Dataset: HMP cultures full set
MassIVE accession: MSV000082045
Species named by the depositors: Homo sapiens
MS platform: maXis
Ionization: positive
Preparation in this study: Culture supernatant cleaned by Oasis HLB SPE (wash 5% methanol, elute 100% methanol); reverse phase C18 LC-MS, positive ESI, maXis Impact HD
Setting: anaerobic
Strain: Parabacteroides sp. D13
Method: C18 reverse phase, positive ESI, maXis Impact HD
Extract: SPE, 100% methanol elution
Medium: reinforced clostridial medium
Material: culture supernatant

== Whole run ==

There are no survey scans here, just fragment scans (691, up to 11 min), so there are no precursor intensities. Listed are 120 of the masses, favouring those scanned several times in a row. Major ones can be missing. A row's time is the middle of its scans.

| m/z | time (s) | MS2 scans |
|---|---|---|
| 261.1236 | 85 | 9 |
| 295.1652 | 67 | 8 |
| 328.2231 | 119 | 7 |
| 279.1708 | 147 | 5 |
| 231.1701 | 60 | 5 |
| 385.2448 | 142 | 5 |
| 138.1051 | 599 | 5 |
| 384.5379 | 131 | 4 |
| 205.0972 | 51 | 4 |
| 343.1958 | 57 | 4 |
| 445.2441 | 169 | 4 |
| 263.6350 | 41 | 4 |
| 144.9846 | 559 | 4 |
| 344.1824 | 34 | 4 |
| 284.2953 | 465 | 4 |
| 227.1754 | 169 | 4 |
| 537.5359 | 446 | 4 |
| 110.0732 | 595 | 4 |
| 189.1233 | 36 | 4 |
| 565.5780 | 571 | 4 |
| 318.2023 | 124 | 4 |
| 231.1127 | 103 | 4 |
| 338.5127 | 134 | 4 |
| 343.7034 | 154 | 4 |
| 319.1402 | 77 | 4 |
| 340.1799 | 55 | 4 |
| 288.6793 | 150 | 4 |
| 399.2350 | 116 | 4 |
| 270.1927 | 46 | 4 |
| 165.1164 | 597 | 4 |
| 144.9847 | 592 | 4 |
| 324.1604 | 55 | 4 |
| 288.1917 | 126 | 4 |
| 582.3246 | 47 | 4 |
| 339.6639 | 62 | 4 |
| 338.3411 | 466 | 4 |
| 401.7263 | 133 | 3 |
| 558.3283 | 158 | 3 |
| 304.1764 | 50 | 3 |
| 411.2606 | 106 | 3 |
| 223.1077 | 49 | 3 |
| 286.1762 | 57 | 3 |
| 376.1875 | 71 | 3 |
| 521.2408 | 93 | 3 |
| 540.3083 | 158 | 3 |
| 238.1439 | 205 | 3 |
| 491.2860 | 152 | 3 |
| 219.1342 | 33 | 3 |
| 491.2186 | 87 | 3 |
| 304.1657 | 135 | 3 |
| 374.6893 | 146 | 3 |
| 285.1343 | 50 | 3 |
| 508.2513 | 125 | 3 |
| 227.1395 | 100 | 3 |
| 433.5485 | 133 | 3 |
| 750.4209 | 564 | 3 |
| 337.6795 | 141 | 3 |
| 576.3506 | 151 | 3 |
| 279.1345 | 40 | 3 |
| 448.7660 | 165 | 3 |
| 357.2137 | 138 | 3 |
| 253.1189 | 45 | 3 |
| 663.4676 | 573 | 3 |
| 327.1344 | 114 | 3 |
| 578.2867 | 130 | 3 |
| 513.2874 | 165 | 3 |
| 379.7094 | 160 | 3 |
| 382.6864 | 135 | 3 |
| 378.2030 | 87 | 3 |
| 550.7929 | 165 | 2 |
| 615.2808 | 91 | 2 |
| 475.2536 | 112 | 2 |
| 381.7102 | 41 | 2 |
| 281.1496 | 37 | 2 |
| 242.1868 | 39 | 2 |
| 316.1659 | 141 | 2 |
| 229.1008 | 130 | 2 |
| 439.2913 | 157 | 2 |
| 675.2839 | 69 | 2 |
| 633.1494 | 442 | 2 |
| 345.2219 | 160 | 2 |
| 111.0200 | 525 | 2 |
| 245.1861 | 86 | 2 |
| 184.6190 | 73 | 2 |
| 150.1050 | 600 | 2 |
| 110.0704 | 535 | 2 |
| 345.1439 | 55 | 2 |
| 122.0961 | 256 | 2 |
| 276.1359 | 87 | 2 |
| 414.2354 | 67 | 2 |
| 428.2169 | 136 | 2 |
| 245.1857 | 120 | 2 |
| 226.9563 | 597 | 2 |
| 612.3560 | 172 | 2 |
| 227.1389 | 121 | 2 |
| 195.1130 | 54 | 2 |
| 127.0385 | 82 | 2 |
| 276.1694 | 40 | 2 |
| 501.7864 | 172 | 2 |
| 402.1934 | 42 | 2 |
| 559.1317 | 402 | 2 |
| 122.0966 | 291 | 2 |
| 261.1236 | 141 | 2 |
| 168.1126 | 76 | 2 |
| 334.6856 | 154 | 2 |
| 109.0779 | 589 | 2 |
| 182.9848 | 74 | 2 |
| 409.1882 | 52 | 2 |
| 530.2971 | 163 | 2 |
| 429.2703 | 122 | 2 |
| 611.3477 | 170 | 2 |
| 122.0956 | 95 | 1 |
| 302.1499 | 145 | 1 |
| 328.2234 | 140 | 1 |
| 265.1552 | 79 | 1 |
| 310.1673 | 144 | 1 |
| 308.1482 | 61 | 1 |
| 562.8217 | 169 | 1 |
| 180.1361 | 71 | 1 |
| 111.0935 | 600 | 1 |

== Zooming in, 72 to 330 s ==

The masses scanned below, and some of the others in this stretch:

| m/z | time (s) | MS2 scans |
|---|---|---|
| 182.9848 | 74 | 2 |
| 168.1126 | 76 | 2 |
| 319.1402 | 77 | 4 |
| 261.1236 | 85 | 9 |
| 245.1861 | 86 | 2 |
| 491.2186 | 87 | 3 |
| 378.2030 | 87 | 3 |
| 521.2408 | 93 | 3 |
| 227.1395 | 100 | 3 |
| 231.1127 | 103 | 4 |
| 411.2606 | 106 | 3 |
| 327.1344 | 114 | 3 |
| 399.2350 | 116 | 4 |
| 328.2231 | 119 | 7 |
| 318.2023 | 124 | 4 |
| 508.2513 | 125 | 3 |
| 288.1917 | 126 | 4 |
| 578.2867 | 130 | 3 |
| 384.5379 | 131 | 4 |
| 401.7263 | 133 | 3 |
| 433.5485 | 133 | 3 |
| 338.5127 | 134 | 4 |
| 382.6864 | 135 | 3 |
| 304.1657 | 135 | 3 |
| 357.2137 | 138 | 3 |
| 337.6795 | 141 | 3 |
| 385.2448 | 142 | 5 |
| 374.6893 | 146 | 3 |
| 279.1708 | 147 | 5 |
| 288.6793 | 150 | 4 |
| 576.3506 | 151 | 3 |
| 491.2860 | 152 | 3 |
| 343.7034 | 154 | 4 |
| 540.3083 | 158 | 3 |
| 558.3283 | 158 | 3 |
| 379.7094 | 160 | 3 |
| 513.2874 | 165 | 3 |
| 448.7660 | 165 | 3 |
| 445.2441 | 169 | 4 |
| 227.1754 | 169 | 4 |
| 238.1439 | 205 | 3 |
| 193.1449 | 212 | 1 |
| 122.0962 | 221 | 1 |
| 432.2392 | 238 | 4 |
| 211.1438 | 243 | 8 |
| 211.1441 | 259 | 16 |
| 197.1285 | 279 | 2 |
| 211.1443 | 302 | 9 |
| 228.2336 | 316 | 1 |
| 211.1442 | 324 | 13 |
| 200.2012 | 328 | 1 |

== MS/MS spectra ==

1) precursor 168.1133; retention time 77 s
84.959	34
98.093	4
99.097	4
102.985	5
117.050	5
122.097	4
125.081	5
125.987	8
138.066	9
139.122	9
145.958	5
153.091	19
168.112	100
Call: The ion is C8H14N3O+. A better scan would help confirm this.

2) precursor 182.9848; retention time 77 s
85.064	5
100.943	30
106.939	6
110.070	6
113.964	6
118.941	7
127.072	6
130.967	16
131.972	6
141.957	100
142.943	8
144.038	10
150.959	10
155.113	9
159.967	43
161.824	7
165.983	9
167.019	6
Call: Likely inorganic or metal-containing ion.

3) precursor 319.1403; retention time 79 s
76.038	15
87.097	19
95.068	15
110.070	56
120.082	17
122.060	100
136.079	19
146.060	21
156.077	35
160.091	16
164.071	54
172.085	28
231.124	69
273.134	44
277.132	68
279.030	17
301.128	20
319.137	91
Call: Best ion formula, uncertain: C15H19N4O4+.
Candidates for C15H18N4O4 [M+H]+, with the chance of each:
  YH dipeptide, NC(Cc1ccc(O)cc1)C(=O)NC(Cc1cnc[nH]1)C(=O)O 0.20
  histidyltyrosine, NC(Cc1cnc[nH]1)C(=O)NC(Cc1ccc(O)cc1)C(=O)O 0.05
  O=Cc1cccn1CCCC(=O)NC(Cc1cnc[nH]1)C(=O)O (in silico) 0.03
  none of these 0.72
Annotated peaks:
  319.137 precursor
  301.128 C15H17N4O3+
  273.134 C14H17N4O2+
  231.124 C12H15N4O+
  164.071 C9H10NO2+
  156.077 C6H10N3O2+
  146.060 C9H8NO+
  122.060 C7H8NO+
  110.070 C5H8N3+

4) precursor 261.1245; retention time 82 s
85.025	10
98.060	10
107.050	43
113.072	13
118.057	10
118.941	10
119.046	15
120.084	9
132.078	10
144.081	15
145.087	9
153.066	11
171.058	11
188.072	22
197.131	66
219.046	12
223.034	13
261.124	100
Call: The ion is C14H17N2O3+. A better scan would help confirm this.

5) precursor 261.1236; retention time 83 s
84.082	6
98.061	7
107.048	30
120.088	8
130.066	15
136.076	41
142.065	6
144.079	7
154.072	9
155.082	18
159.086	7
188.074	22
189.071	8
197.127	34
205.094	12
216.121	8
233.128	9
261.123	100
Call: Tentatively cyclo(tyrosyl-prolyl), O=C1NC(Cc2ccc(O)cc2)C(=O)N2CCCC12 or a related isomer (C14H16N2O3, [M+H]+).
Annotated peaks:
  261.123 precursor
  233.128 C13H17N2O2+
  155.082 C7H11N2O2+
  154.072 C7H10N2O2+•
  144.079 C10H10N+
  142.065 C10H8N+
  136.076 C8H10NO+
  130.066 C9H8N+
  107.048 C7H7O+
  98.061 C5H8NO+
  84.082 C5H10N+

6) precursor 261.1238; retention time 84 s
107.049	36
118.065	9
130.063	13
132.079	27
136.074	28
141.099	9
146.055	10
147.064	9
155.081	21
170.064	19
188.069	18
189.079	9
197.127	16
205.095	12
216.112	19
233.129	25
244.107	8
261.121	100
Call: Ion C14H17N2O3+, likely [M+H]+ of C14H16N2O3; structure open.
Annotated peaks:
  261.121 precursor
  233.129 C13H17N2O2+
  189.079 C11H11NO2+•
  188.069 C11H10NO2+
  155.081 C7H11N2O2+
  136.074 C8H10NO+
  118.065 C8H8N+
  107.049 C7H7O+

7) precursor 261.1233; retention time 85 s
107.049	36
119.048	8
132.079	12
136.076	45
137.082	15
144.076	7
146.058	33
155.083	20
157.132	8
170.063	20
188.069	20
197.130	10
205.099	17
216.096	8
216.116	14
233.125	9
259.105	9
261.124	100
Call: Tentatively cyclo(tyrosyl-prolyl), O=C1NC(Cc2ccc(O)cc2)C(=O)N2CCCC12 or a related isomer (C14H16N2O3, [M+H]+).

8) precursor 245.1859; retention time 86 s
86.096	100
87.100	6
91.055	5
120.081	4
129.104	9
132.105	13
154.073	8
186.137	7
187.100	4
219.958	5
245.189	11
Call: Ion C12H25N2O3+, likely [M+H]+ of C12H24N2O3; structure open. Class: Carboxylic acids and derivatives. A better scan would help confirm this.
Candidates for C12H24N2O3 [M+H]+, with the chance of each:
  Leucylleucine, CC(C)CC(N)C(=O)NC(CC(C)C)C(=O)O 0.09
  H-Leu-Ile-OH, CCC(C)C(NC(=O)C(N)CC(C)C)C(=O)O 0.08
  H-Ile-Leu-OH, CCC(C)C(N)C(=O)NC(CC(C)C)C(=O)O 0.03
  none of these 0.80
Annotated peaks:
  120.081 C8H10N+
  91.055 C7H7+
  86.096 C5H12N+

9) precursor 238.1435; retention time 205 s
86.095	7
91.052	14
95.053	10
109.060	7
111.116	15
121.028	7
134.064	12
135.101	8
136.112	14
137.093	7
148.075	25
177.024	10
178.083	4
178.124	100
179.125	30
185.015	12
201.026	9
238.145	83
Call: Fragments with one fitting formula: 136.112 C9H14N+, 111.116 C8H15+, 86.095 C5H12N+.

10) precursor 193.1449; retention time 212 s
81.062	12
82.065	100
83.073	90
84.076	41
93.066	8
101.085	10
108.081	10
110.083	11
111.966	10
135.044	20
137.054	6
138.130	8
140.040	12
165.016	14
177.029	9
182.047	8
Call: Best ion formula, uncertain: C10H17N4+. A better scan would help confirm this.
Annotated peaks:
  108.081 C7H10N+
  82.065 C5H8N+

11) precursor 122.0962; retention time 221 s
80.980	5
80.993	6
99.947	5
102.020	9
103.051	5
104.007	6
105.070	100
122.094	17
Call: The ion is C8H12N+. Class: Benzene and substituted derivatives. A better scan would help confirm this.
Annotated peaks:
  105.070 C8H9+

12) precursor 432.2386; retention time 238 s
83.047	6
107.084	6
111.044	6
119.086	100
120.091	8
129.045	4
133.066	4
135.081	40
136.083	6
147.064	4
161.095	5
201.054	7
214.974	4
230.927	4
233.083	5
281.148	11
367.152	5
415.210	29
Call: Best ion formula, uncertain: C24H34NO6+.
Annotated peaks:
  415.210 C24H31O6+
  201.054 C12H9O3+
  161.095 C11H13O+
  147.064 C6H11O4+
  135.081 C9H11O+
  119.086 C9H11+
  111.044 C6H7O2+
  107.084 C8H11+

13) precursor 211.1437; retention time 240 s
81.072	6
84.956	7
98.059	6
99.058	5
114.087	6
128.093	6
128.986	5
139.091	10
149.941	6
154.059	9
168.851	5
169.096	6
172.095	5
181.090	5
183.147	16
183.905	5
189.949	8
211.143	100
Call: Ion C11H19N2O2+, likely [M+H]+ of C11H18N2O2; structure open.

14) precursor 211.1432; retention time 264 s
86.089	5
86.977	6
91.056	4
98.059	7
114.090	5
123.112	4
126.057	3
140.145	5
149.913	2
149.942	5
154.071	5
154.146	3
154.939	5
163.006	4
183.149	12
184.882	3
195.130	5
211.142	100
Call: Tentatively Cyclo(proline-leucine), CC(C)CC1NC(=O)C2CCCN2C1=O or a related isomer (C11H18N2O2, [M+H]+).

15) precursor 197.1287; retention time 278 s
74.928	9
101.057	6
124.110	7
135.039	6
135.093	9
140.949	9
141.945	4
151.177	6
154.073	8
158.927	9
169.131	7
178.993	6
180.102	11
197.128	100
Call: Ion C10H17N2O2+, likely [M+H]+ of C10H16N2O2; structure open.

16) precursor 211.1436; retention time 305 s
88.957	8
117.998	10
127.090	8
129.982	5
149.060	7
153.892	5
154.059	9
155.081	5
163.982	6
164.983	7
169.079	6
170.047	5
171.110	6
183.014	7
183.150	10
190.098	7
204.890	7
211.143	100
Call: Ion C11H19N2O2+, likely [M+H]+ of C11H18N2O2; structure open.

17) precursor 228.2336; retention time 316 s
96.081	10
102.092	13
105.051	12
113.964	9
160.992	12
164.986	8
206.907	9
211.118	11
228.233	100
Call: Best ion formula, uncertain: C14H30NO+. A better scan would help confirm this.

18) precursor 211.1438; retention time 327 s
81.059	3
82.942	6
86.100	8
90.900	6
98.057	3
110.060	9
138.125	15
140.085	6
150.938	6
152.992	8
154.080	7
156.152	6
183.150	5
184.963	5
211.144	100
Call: Ion C11H19N2O2+, likely [M+H]+ of C11H18N2O2; structure open.

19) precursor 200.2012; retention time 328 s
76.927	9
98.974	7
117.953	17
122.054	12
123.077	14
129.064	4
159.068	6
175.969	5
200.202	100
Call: Best ion formula, uncertain: C12H26NO+.

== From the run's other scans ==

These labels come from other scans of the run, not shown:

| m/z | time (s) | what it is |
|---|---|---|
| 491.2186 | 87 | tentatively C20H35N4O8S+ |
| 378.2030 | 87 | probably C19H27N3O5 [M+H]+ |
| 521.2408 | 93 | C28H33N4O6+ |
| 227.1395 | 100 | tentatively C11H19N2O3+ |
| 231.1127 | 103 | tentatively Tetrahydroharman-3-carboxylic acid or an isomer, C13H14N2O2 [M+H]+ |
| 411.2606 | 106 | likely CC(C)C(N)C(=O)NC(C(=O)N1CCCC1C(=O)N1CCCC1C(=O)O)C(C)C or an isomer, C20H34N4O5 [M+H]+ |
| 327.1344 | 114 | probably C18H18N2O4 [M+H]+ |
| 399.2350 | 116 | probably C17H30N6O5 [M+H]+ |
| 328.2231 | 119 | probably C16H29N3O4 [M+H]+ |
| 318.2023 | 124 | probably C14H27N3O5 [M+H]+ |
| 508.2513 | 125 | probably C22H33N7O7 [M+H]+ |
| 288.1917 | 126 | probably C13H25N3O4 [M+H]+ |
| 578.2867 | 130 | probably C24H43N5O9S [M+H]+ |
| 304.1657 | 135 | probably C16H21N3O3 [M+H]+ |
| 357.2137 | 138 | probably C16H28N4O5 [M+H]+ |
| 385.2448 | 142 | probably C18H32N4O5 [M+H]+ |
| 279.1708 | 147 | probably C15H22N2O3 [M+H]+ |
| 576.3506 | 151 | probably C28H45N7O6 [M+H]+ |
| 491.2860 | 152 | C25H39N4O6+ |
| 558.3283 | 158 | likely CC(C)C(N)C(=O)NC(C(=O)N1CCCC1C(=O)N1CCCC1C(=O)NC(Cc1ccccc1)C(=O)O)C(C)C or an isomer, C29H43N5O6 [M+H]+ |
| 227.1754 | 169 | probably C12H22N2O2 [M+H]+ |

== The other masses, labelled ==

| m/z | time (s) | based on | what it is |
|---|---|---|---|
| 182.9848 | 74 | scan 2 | probably an inorganic or metal-containing ion |
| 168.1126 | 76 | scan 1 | probably C8H14N3O+ |
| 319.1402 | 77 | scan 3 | tentatively C15H19N4O4+ |
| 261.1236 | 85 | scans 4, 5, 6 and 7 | tentatively cyclo(tyrosyl-prolyl) or an isomer, C14H16N2O3 [M+H]+ |
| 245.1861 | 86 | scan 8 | probably C12H24N2O3 [M+H]+ |
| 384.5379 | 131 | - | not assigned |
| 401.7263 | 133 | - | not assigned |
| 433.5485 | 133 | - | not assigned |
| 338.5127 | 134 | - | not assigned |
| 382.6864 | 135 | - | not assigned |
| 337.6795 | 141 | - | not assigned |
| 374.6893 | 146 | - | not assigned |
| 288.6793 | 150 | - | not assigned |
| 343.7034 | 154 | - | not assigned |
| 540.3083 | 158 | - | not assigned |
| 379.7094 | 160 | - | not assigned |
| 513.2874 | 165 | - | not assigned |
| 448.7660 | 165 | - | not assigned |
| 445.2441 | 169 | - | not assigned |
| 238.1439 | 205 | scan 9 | not assigned |
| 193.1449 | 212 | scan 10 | tentatively C10H17N4+ |
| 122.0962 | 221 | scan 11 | probably C8H12N+ |
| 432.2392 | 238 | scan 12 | tentatively C24H34NO6+ |
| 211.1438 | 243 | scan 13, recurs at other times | probably C11H18N2O2 [M+H]+ (perhaps background, or a peak's tail) |
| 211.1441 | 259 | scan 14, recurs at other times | tentatively Cyclo(proline-leucine) or an isomer, C11H18N2O2 [M+H]+ (perhaps background, or a peak's tail) |
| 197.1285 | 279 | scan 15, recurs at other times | probably C10H16N2O2 [M+H]+ (perhaps background, or a peak's tail) |
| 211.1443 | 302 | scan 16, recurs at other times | probably C11H18N2O2 [M+H]+ (perhaps background, or a peak's tail) |
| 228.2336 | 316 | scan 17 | tentatively C14H30NO+ |
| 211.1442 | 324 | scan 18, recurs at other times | probably C11H18N2O2 [M+H]+ (perhaps background, or a peak's tail) |
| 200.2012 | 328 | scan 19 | tentatively C12H26NO+ |